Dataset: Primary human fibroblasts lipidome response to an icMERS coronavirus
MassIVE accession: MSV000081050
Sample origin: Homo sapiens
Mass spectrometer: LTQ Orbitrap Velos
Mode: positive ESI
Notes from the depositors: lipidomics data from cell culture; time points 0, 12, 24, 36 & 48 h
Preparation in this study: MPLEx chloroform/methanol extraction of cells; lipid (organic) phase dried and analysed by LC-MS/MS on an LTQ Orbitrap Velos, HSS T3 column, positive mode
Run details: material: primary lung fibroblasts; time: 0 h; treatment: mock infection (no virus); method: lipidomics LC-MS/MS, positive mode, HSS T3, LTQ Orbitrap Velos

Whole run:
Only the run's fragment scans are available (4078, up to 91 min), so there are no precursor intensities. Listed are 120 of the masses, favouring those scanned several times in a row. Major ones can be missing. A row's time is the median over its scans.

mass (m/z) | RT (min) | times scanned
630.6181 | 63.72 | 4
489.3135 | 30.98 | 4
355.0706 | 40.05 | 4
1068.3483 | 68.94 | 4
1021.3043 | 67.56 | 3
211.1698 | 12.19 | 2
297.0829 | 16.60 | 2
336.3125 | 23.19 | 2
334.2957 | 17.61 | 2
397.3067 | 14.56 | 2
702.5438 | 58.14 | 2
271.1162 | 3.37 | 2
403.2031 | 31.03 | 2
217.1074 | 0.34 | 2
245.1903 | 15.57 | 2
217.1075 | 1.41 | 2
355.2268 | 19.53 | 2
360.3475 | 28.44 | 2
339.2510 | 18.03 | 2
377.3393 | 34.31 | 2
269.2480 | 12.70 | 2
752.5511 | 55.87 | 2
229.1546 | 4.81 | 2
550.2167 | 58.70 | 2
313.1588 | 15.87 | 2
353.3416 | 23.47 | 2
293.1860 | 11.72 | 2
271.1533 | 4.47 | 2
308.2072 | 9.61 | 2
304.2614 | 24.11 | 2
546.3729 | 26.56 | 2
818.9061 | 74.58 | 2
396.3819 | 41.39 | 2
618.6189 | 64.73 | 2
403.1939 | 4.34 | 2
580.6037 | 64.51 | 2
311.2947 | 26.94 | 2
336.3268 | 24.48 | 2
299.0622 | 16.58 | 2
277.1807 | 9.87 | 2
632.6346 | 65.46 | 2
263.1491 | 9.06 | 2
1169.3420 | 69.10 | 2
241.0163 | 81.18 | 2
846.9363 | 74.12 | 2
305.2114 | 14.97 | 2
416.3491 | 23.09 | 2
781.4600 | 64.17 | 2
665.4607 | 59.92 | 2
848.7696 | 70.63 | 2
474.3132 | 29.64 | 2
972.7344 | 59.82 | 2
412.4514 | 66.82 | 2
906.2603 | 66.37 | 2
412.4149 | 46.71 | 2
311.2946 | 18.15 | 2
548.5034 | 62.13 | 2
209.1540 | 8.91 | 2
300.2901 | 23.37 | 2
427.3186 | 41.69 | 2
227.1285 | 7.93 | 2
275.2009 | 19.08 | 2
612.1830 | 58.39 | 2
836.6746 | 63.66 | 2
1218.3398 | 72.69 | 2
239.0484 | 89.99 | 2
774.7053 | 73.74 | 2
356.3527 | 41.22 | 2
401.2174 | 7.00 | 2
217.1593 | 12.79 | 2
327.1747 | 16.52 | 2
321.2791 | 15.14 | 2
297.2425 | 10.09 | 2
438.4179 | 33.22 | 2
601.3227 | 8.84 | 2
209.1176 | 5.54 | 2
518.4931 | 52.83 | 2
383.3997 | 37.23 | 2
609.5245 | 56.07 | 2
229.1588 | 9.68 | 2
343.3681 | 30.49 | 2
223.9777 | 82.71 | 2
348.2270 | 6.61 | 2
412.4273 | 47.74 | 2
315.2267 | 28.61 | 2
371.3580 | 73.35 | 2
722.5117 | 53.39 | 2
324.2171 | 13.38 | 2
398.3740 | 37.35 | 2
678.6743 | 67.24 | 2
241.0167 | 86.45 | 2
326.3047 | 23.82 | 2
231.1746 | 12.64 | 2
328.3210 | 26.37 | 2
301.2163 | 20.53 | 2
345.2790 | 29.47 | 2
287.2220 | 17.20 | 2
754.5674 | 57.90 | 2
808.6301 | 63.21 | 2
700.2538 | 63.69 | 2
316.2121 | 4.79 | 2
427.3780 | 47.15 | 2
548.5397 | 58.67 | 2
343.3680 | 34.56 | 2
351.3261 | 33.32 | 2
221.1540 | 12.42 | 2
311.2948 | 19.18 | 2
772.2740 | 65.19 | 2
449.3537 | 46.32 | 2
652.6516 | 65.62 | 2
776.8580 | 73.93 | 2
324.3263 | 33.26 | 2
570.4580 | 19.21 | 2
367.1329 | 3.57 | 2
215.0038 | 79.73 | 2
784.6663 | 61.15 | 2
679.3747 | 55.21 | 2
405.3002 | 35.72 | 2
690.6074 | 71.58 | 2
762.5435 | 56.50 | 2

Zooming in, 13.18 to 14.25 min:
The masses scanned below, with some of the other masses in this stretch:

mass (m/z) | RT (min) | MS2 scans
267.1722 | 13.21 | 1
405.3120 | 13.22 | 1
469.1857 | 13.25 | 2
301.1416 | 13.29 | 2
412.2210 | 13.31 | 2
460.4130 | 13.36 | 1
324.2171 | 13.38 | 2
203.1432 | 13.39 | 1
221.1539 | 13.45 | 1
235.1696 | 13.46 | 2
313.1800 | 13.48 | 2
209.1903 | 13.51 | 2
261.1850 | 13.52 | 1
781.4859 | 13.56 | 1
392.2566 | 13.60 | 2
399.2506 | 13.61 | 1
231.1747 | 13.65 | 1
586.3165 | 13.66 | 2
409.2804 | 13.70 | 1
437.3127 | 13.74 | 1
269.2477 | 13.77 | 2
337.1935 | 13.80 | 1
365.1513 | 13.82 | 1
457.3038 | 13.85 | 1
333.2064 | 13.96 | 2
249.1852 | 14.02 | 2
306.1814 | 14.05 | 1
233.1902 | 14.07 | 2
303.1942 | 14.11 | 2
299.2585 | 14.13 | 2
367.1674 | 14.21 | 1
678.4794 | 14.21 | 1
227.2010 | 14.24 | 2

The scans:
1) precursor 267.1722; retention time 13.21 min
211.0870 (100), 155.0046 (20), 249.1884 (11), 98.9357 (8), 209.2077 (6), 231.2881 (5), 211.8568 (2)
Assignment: Best ion formula, uncertain: C12H28O4P+. Some main peaks are unassigned, so the spectrum may be mixed.

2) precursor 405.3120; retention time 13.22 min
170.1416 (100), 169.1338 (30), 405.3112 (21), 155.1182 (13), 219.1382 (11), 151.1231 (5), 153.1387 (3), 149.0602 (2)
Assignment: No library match. Candidate ion formulas, none certain: C24H41N2O3+, score 0.82. If right, neutral C24H40N2O3, [M+H]+. If C24H41N2O3+: fragments: 219.1382 C14H19O2+, 169.1338 C9H17N2O+, 155.1182 C8H15N2O+, 151.1231 C9H15N2+.

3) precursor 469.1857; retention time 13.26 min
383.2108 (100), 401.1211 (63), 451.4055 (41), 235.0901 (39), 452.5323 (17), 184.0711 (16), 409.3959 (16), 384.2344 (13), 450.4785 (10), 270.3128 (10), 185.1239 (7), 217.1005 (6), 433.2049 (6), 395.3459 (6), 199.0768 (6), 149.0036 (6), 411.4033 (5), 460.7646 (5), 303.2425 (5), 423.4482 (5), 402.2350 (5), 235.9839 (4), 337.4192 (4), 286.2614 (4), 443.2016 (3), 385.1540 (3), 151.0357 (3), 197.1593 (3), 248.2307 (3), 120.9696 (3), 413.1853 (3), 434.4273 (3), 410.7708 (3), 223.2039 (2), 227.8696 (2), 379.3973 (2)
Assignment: Best ion formula, uncertain: C26H29O8+. This scan alone may not settle the call. Some main peaks are unassigned, so the spectrum may be mixed.

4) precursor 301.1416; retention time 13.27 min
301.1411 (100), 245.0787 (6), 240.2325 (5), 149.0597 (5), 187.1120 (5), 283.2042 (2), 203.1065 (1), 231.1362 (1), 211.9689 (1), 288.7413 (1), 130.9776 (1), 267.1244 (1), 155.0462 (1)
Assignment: Best ion formula, uncertain: C16H22NaO4+.
Peaks:
- 301.1411 C16H22NaO4+ (precursor)
- 245.0787 C12H14NaO4+
- 231.1362 C13H20NaO2+
- 203.1065 C13H15O2+
- 187.1120 C13H15O+
- 155.0462 C9H8NaO+
- 149.0597 C9H9O2+

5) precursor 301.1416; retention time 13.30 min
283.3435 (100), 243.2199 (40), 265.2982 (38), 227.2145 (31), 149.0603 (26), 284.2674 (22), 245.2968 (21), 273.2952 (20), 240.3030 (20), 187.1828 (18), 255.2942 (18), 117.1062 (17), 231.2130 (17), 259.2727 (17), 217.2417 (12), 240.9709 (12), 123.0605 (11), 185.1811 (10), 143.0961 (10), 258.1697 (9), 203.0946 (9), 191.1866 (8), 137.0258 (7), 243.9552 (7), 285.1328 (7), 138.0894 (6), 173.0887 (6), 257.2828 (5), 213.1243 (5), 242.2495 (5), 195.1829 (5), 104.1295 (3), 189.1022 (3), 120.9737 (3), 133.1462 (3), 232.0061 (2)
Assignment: Best ion formula, uncertain: C16H22NaO4+. This scan alone may not settle the call. Some main peaks are unassigned, so the spectrum may be mixed.

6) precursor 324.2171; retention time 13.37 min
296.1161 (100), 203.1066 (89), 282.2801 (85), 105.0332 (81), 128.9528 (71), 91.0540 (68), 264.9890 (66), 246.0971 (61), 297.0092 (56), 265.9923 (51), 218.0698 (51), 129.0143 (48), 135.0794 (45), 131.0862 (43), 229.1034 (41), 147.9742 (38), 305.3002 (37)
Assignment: Best ion formula, uncertain: C18H30NO4+. Some main peaks are unassigned, so the spectrum may be mixed.

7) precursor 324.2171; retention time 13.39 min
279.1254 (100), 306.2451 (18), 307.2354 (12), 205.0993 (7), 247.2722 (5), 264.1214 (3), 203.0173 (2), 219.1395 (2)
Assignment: Best ion formula, uncertain: C18H30NO4+. This scan alone may not settle the call. Some main peaks are unassigned, so the spectrum may be mixed.

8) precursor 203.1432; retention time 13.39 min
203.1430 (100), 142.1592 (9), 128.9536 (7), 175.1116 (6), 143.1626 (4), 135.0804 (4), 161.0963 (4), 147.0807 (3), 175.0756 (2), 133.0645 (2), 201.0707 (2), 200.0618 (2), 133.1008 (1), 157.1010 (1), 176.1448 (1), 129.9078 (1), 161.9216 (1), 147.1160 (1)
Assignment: Best ion formula, uncertain: C14H19O+.

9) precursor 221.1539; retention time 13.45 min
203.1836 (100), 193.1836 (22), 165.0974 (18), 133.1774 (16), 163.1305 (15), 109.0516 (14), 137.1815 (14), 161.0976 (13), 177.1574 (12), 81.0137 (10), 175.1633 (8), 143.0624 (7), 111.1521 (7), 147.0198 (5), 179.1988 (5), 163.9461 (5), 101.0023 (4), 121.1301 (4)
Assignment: The ion is C14H21O2+. This scan alone may not settle the call. Some main peaks are unassigned, so the spectrum may be mixed.

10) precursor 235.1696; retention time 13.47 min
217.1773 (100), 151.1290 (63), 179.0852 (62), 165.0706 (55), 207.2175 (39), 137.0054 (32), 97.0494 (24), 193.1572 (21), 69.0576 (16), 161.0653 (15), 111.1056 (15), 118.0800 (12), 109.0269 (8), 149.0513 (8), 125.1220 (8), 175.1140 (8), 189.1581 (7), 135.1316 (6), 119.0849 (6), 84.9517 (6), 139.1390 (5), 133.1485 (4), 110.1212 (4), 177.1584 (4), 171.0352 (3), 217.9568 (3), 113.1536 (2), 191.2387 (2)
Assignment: The ion is C15H23O2+. This scan alone may not settle the call. Some main peaks are unassigned, so the spectrum may be mixed.

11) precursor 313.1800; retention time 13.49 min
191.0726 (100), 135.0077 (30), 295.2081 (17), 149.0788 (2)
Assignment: Best ion formula, uncertain: C20H25O3+. Some main peaks are unassigned, so the spectrum may be mixed.

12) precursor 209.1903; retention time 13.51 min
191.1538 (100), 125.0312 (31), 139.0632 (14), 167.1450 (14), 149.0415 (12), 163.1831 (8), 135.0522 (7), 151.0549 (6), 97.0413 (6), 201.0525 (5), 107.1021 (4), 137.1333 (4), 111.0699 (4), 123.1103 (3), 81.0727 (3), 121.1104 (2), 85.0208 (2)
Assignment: The ion is C14H25O+. This scan alone may not settle the call. Some main peaks are unassigned, so the spectrum may be mixed.

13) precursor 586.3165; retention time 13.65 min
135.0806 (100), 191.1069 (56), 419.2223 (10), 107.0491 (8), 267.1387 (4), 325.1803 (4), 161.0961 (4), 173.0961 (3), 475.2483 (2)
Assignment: Tentatively CC(C)(c1ccc(O)cc1)c1ccc(OCC(O)COc2ccc(C(C)(C)c3ccc(OCC4CO4)cc3)cc2)cc1 (C36H40O6, [M+NH4]+). Class: Benzene and substituted derivatives.
Structure candidates for C36H40O6 [M+NH4]+, most likely first:
- 0.57 CC(C)(c1ccc(O)cc1)c1ccc(OCC(O)COc2ccc(C(C)(C)c3ccc(OCC4CO4)cc3)cc2)cc1
- 0.12 CC1(C)c2ccc(cc2)OCC(O)COc2ccc(cc2)C(C)(C)c2ccc(cc2)OCC(O)COc2ccc1cc2
- 0.31 something else
Peaks:
- 419.2223 C27H31O4+
- 191.1069 C12H15O2+
- 135.0806 C9H11O+
- 107.0491 C7H7O+

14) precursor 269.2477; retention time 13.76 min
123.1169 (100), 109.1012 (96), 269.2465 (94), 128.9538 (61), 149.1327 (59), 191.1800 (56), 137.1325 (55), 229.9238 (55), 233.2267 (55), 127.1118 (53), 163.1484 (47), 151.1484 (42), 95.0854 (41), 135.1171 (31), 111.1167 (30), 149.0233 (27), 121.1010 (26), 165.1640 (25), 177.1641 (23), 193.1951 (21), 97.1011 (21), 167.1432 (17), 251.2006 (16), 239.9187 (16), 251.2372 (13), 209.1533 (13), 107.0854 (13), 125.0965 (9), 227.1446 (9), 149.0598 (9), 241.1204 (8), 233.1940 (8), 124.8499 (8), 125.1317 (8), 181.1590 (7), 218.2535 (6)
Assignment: C17H33O2+; most likely C17H32O2 as [M+H]+. No structure assigned.
Peaks:
- 269.2465 C17H33O2+ (precursor)
- 251.2372 C17H31O+
- 233.2267 C17H29+
- 193.1951 C14H25+
- 191.1800 C14H23+
- 181.1590 C12H21O+
- 167.1432 C11H19O+
- 165.1640 C12H21+
- 151.1484 C11H19+
- 137.1325 C10H17+
- 135.1171 C10H15+
- 127.1118 C8H15O+
- 125.1317 C9H17+
- 125.0965 C8H13O+
- 123.1169 C9H15+
- 121.1010 C9H13+
- 111.1167 C8H15+
- 109.1012 C8H13+
- 107.0854 C8H11+
- 97.1011 C7H13+
- 95.0854 C7H11+

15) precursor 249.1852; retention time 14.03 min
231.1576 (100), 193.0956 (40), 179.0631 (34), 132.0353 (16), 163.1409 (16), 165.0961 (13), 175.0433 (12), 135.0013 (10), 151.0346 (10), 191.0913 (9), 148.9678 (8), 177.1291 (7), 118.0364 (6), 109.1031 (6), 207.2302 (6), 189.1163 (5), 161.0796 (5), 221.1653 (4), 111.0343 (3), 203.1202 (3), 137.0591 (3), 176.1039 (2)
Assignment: The ion is C16H25O2+. This scan alone may not settle the call. Some main peaks are unassigned, so the spectrum may be mixed.

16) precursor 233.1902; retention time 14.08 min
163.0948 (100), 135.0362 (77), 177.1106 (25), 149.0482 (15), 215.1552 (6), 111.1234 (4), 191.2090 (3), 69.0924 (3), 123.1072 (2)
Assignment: The ion is C16H25O+. This scan alone may not settle the call. Some main peaks are unassigned, so the spectrum may be mixed.

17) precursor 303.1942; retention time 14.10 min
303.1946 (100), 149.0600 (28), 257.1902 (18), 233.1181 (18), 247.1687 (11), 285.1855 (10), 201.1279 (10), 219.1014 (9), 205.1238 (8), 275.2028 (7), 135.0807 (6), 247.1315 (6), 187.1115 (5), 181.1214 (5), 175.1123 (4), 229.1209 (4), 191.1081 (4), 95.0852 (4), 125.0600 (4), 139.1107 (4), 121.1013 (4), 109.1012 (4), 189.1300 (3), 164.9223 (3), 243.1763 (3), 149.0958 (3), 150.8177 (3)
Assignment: Best ion formula, uncertain: C19H27O3+.
Peaks:
- 303.1946 C19H27O3+ (precursor)
- 285.1855 C19H25O2+
- 257.1902 C18H25O+
- 247.1687 C16H23O2+
- 233.1181 C14H17O3+
- 219.1014 C13H15O3+
- 201.1279 C14H17O+
- 187.1115 C13H15O+
- 181.1214 C11H17O2+
- 175.1123 C12H15O+
- 149.0958 C10H13O+
- 149.0600 C9H9O2+
- 135.0807 C9H11O+
- 125.0600 C7H9O2+
- 121.1013 C9H13+
- 109.1012 C8H13+
- 95.0852 C7H11+

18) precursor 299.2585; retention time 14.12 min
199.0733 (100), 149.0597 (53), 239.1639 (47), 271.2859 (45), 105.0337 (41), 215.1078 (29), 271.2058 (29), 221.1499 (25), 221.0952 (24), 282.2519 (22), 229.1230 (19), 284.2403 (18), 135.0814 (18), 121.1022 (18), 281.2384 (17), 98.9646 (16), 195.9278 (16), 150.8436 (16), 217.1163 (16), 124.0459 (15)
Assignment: Best ion formula, uncertain: C18H35O3+. This scan alone may not settle the call.

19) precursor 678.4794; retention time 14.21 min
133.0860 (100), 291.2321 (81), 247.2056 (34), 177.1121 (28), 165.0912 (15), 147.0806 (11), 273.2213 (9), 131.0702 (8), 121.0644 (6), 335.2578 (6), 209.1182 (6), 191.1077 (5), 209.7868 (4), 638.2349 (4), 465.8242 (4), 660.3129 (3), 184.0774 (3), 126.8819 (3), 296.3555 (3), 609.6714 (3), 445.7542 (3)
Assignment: [M+NH4]+ of C35H64O11; a weak lead is CCCCCCCCCc1ccc(OCCOCCOCCOCCOCCOCCOCCOCCOCCOCCO)cc1 or something close to it. Class: Phenol ethers.
Structure candidates for C35H64O11 [M+NH4]+, most likely first:
- 0.34 CCCCCCCCCc1ccc(OCCOCCOCCOCCOCCOCCOCCOCCOCCOCCO)cc1
- 0.06 CC(C)CC(C)CC(C)c1ccc(OCCOCCOCCOCCOCCOCCOCCOCCOCCOCCO)cc1
- 0.06 CCC(C)CCC(CC)c1ccc(OCCOCCOCCOCCOCCOCCOCCOCCOCCOCCO)cc1
- 0.04 CCCCCCC(C)(C)c1ccc(OCCOCCOCCOCCOCCOCCOCCOCCOCCOCCO)cc1
- 0.03 CC(C)CCCCCCc1ccc(OCCOCCOCCOCCOCCOCCOCCOCCOCCOCCO)cc1
- 0.47 something else
Peaks:
- 335.2578 C21H35O3+
- 291.2321 C19H31O2+
- 273.2213 C19H29O+
- 247.2056 C17H27O+
- 209.1182 C12H17O3+
- 191.1077 C12H15O2+
- 177.1121 C8H17O4+
- 165.0912 C10H13O2+
- 147.0806 C10H11O+
- 133.0860 C6H13O3+
- 131.0702 C6H11O3+
- 121.0644 C8H9O+

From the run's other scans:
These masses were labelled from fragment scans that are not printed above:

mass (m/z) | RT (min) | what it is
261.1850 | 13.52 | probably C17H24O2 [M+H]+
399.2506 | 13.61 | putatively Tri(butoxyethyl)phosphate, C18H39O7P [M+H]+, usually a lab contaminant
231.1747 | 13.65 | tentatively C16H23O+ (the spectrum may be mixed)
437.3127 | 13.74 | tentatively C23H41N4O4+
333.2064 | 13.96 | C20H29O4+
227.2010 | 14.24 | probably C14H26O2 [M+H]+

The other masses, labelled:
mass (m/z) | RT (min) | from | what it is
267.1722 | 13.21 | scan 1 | tentatively C12H28O4P+ (the spectrum may be mixed)
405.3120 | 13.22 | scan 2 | no label
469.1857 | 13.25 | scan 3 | tentatively C26H29O8+ (the spectrum may be mixed)
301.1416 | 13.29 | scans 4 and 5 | tentatively C16H22NaO4+
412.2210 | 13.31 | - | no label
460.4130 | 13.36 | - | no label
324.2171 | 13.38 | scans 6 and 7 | tentatively C18H30NO4+ (the spectrum may be mixed)
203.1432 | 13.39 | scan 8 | tentatively C14H19O+
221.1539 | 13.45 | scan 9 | probably C14H21O2+ (the spectrum may be mixed)
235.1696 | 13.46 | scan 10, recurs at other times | probably C15H23O2+ (the spectrum may be mixed) (perhaps background, or a peak's tail)
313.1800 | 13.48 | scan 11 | tentatively C20H25O3+ (the spectrum may be mixed)
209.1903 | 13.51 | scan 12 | probably C14H25O+ (the spectrum may be mixed)
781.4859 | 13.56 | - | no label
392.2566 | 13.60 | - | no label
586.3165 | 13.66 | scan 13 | tentatively CC(C)(c1ccc(O)cc1)c1ccc(OCC(O)COc2ccc(C(C)(C)c3ccc(OCC4CO4)cc3)cc2)cc1, C36H40O6 [M+NH4]+, usually a lab contaminant
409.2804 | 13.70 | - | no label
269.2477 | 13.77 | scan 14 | probably C17H32O2 [M+H]+
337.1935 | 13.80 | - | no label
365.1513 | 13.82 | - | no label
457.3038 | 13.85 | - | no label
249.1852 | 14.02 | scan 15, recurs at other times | probably C16H25O2+ (the spectrum may be mixed) (perhaps background, or a peak's tail)
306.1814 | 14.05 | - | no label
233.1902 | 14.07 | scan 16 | probably C16H25O+ (the spectrum may be mixed)
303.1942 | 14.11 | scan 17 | tentatively C19H27O3+
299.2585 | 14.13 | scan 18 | tentatively C18H35O3+
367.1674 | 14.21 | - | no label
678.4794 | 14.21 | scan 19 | tentatively CCCCCCCCCc1ccc(OCCOCCOCCOCCOCCOCCOCCOCCOCCOCCO)cc1 or an isomer, C35H64O11 [M+NH4]+, usually a lab contaminant